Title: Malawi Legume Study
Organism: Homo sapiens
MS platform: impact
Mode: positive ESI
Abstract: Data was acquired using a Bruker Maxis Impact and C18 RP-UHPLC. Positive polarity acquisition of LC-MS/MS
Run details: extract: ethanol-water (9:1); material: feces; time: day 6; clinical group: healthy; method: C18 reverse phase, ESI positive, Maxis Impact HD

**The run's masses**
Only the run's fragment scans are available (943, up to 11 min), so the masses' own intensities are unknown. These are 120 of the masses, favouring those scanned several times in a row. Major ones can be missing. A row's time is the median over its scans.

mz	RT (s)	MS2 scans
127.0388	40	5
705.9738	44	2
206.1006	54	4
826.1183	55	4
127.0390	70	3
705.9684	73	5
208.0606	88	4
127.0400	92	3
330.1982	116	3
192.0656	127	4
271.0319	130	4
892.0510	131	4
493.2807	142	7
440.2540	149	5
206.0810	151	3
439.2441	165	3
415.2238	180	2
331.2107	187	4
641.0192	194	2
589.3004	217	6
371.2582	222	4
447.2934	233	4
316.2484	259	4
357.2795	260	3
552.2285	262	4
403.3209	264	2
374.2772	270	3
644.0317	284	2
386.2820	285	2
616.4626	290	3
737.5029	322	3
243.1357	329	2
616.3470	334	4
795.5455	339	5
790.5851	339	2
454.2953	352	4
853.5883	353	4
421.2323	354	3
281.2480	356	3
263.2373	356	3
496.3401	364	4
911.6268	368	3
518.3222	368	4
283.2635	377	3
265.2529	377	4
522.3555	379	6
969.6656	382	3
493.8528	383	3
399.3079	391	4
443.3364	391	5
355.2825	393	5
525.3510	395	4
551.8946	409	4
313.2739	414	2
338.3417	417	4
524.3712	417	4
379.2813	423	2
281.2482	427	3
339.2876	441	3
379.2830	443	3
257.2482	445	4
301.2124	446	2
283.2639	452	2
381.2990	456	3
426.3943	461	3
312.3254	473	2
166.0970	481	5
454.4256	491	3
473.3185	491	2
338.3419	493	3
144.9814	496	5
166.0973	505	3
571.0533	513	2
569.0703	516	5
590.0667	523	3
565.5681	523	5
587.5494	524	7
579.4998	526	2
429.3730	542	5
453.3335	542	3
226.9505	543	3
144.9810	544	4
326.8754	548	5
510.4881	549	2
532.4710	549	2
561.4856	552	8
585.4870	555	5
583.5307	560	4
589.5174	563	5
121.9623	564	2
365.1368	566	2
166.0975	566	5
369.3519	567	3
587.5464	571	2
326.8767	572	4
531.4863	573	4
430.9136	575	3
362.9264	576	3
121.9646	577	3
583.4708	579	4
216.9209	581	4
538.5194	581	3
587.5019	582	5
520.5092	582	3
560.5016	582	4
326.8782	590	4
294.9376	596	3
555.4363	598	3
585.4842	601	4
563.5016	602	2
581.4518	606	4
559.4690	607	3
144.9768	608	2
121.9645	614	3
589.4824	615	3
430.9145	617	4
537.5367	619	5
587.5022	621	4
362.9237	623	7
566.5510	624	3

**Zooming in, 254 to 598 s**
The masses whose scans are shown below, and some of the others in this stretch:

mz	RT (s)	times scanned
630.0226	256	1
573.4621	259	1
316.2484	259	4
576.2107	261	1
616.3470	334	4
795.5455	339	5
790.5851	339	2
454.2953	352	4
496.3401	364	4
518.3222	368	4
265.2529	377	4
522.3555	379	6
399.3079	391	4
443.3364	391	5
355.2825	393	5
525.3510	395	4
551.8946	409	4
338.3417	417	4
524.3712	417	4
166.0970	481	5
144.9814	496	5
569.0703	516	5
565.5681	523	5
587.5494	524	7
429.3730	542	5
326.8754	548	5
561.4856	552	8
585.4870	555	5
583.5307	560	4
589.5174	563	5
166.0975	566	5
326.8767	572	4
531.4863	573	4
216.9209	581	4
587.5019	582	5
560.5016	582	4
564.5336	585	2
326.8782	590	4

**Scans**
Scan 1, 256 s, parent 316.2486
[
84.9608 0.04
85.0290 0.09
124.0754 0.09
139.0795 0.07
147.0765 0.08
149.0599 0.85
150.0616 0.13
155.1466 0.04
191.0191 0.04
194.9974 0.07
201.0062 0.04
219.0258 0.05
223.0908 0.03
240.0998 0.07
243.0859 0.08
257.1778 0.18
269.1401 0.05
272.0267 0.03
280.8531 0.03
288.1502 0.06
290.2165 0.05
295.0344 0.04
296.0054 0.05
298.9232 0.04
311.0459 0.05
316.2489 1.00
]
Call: Tentative composition C17H34NO4+. Class: Fatty Acyls.
Annotated peaks:
m/z 316.2489 precursor
m/z 149.0599 C9H9O2+
m/z 124.0754 C7H10NO+
m/z 85.0290 C4H5O2+

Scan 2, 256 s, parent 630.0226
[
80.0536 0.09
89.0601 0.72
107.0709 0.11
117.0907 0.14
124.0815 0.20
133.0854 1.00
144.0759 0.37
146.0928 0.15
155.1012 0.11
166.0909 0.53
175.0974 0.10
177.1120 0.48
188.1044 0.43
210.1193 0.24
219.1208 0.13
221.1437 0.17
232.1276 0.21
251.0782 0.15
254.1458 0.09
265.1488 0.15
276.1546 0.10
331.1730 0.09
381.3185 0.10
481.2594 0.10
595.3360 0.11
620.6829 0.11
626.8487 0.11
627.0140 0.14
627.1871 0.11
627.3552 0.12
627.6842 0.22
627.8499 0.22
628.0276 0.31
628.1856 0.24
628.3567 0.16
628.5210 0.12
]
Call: Tentative composition C23H22Br2N9O3+.
Chance of each structure for C23H21Br2N9O3 [M+H]+:
0.15 COc1c(Br)cc(Br)cc1C=NNC(=O)c1nnn(-c2nonc2N)c1CN1CCCc2ccccc21
0.85 other
Annotated peaks:
m/z 251.0782 C11H7N8+
m/z 219.1208 C6H15N6O3+
m/z 175.0974 C9H11N4+
m/z 146.0928 C5H12N3O2+
m/z 144.0759 C5H10N3O2+
m/z 117.0907 C6H13O2+
m/z 107.0709 C4H11O3+

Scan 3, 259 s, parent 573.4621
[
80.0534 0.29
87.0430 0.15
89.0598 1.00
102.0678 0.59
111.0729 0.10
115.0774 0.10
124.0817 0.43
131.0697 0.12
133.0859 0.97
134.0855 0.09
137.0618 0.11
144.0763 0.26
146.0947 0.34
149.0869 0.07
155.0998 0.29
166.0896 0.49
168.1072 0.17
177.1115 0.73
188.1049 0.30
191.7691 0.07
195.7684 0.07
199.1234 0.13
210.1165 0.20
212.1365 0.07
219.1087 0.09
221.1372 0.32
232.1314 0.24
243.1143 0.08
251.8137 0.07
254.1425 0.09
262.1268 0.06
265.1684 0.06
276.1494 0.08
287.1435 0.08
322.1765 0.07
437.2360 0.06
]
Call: Small ions: 89.0598 C4H9O2+, 87.0430 C4H7O2+. Often a marker: 89.0598 (polyethylene glycol unit); isomers are possible. No confident formula. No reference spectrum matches.

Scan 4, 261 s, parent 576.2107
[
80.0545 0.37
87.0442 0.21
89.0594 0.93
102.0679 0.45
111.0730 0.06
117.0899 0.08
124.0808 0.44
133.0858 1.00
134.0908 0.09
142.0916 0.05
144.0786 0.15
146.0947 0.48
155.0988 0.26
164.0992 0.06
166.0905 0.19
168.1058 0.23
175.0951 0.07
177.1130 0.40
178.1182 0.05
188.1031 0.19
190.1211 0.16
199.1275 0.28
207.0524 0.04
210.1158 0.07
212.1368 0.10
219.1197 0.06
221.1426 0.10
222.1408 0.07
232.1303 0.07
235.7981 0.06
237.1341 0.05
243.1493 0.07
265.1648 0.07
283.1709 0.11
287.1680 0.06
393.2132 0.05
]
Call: Small ions: 89.0594 C4H9O2+, 87.0442 C4H7O2+. Often a marker: 89.0594 (polyethylene glycol unit); isomers are possible. No confident formula. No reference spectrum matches.

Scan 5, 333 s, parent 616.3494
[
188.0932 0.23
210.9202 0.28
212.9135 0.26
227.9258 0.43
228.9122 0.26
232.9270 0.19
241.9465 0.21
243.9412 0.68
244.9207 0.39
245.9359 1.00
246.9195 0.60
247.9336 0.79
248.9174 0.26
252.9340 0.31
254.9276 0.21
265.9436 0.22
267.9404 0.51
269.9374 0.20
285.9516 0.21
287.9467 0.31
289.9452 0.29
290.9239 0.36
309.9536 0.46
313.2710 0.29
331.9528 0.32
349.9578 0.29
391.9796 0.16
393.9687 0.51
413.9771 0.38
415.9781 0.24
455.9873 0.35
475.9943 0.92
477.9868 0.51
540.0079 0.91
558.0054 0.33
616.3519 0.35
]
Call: Tentative composition C27H55NO12P+. A better scan would help confirm this. Some main peaks are unassigned, so the spectrum may be mixed.

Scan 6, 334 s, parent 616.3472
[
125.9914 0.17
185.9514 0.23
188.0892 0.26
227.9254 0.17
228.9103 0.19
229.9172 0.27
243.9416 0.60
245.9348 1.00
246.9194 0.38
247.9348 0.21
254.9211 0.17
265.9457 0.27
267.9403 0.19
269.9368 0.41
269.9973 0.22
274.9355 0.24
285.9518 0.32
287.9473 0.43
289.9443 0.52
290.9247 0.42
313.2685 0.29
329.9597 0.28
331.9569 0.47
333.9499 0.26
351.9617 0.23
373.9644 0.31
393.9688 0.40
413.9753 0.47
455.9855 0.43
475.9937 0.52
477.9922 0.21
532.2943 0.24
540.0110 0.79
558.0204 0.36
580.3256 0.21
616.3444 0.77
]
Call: The ion is C27H55NO12P+. A better scan would help confirm this. Some main peaks are unassigned, so the spectrum may be mixed.

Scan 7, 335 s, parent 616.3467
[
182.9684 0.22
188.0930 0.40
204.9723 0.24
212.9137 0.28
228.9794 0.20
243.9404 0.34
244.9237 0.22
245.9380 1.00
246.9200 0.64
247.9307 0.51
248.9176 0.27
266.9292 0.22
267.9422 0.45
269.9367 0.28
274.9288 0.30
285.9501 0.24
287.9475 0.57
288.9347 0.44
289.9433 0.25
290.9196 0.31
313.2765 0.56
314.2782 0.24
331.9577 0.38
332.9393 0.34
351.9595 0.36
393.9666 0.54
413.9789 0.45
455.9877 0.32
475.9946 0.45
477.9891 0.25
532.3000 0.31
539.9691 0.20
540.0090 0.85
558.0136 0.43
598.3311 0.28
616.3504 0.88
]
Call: The ion is C27H55NO12P+. A better scan would help confirm this. Some main peaks are unassigned, so the spectrum may be mixed.

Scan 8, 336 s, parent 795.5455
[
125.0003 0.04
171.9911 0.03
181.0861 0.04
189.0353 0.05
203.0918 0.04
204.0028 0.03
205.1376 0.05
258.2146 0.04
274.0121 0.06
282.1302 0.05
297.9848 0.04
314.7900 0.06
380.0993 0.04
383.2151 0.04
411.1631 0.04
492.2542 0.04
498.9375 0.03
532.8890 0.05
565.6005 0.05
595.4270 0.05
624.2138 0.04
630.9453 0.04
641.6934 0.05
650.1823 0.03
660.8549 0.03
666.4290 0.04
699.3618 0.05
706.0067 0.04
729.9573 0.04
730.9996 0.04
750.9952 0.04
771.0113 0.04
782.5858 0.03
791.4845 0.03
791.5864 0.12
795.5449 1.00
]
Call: Tentative composition C39H80NaO14+. This ion alone may not settle the call.

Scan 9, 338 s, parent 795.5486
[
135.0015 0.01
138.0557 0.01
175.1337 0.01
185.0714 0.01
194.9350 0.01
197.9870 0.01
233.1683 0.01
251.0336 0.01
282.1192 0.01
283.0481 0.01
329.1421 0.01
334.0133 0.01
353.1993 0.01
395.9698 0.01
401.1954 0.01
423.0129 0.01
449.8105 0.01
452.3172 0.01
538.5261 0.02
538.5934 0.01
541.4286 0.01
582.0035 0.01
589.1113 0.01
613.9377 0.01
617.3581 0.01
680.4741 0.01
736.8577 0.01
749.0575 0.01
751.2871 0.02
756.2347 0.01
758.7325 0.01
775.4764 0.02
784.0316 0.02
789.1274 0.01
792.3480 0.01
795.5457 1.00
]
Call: Tentative composition C39H80NaO14+. This ion alone may not settle the call.

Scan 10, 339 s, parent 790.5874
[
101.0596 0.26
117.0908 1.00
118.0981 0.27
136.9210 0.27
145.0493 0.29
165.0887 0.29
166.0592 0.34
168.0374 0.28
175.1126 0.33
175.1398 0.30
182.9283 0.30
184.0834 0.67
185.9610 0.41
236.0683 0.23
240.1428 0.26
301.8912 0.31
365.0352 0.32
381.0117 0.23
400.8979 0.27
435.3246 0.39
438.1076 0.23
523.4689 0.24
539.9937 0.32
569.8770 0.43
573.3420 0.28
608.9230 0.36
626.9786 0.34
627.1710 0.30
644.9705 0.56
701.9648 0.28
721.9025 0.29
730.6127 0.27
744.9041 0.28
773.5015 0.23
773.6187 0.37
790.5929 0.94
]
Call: Tentative composition C39H84NO14+. This ion alone may not settle the call. Some main peaks are unassigned, so the spectrum may be mixed.

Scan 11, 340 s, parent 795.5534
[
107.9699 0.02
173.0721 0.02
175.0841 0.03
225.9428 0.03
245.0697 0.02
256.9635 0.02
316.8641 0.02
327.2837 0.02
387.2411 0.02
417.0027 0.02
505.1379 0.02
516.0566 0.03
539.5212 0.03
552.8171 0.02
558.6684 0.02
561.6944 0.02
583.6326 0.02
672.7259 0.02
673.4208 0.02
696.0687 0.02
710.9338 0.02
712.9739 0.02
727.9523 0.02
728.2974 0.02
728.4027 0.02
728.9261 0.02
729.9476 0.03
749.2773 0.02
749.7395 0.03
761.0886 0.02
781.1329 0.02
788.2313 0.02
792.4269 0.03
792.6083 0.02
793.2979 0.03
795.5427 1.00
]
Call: Tentative composition C43H81NaO9P+. This ion alone may not settle the call.

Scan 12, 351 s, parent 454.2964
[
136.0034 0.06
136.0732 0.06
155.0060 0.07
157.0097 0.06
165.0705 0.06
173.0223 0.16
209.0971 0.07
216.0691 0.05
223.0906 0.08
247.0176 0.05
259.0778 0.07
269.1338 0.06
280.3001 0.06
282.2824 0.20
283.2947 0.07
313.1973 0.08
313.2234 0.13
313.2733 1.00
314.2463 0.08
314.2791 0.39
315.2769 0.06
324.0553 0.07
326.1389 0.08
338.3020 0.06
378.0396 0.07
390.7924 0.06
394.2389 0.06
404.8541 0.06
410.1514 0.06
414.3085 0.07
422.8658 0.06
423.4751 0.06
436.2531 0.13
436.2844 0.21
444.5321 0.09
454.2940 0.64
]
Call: Tentative composition C21H45NO7P+.
Annotated peaks:
m/z 454.2940 precursor
m/z 436.2844 C21H43NO6P+ (loss of H2O)
m/z 313.2733 C19H37O3+ (loss of C2H8NO4P)
m/z 280.3001 C19H38N+ (loss of C2H7O7P)
m/z 209.0971 C15H13O+
m/z 165.0705 C13H9+

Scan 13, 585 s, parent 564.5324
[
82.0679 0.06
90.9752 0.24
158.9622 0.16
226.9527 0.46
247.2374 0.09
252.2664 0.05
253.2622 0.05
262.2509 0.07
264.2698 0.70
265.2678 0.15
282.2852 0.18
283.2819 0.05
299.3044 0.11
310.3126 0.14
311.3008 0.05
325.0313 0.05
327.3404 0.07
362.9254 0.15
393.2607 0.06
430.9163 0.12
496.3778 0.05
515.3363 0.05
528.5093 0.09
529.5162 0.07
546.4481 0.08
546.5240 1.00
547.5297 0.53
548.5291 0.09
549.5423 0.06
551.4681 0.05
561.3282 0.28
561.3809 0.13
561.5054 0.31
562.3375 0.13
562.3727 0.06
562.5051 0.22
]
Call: The ion is C36H70NO3+. A better scan would help confirm this. Some main peaks are unassigned, so the spectrum may be mixed.

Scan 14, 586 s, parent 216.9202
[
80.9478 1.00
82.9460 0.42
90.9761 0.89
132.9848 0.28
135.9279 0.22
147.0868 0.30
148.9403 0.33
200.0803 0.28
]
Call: Likely inorganic or metal-containing ion.

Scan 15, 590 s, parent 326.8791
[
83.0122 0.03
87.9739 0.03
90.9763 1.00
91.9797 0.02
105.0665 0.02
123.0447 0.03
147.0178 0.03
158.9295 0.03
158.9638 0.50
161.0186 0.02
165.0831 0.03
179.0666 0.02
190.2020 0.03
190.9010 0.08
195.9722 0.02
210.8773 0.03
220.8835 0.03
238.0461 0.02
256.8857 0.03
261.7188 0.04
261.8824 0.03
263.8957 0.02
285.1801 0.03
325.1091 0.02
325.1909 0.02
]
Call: Likely salt cluster ion: C2H4O4Cl2F3Na3K+. A better scan would help confirm this.

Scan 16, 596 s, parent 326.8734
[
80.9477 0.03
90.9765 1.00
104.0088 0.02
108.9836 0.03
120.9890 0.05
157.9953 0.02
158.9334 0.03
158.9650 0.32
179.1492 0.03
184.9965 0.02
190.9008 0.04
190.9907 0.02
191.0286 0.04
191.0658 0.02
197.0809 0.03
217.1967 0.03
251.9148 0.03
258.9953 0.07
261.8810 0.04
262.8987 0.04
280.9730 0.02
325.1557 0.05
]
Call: Likely inorganic or metal-containing ion. A better scan would help confirm this.

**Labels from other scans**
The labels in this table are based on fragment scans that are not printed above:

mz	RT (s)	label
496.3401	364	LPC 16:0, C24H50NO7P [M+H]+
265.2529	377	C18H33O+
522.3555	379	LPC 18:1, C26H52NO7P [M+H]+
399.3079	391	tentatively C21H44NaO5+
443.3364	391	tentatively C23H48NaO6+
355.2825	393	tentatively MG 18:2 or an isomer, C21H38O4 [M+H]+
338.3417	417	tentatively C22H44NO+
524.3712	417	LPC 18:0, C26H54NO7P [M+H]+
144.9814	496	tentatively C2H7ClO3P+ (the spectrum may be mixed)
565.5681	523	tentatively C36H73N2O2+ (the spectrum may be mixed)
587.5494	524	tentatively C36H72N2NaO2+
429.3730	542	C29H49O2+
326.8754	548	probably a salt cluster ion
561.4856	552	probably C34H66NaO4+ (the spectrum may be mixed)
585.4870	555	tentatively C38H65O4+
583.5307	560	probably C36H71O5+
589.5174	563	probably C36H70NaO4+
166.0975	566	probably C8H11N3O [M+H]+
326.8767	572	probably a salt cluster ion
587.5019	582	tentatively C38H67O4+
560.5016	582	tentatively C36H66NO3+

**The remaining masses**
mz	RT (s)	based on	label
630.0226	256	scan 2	tentatively C23H22Br2N9O3+
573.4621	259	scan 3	unlabelled
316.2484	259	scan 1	tentatively C17H34NO4+
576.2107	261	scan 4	unlabelled
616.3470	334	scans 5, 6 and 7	tentatively C27H55NO12P+ (the spectrum may be mixed)
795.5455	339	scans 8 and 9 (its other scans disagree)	tentatively C39H80NaO14+
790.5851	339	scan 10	tentatively C39H84NO14+ (the spectrum may be mixed)
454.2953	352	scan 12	tentatively C21H45NO7P+
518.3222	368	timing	probably [M+Na]+ of the molecule that gives 496.3401 (LPC 16:0)
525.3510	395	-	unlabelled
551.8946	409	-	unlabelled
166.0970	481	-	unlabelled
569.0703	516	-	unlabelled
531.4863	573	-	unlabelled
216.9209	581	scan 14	probably an inorganic or metal-containing ion
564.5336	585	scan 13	probably C36H70NO3+ (the spectrum may be mixed)
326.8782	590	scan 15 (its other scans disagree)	probably a salt cluster ion

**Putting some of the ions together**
- At 364 s, 2 masses probably come from one molecule, LPC 16:0 (C24H50NO7P): 496.3401 [M+H]+ and 518.3222 [M+Na]+.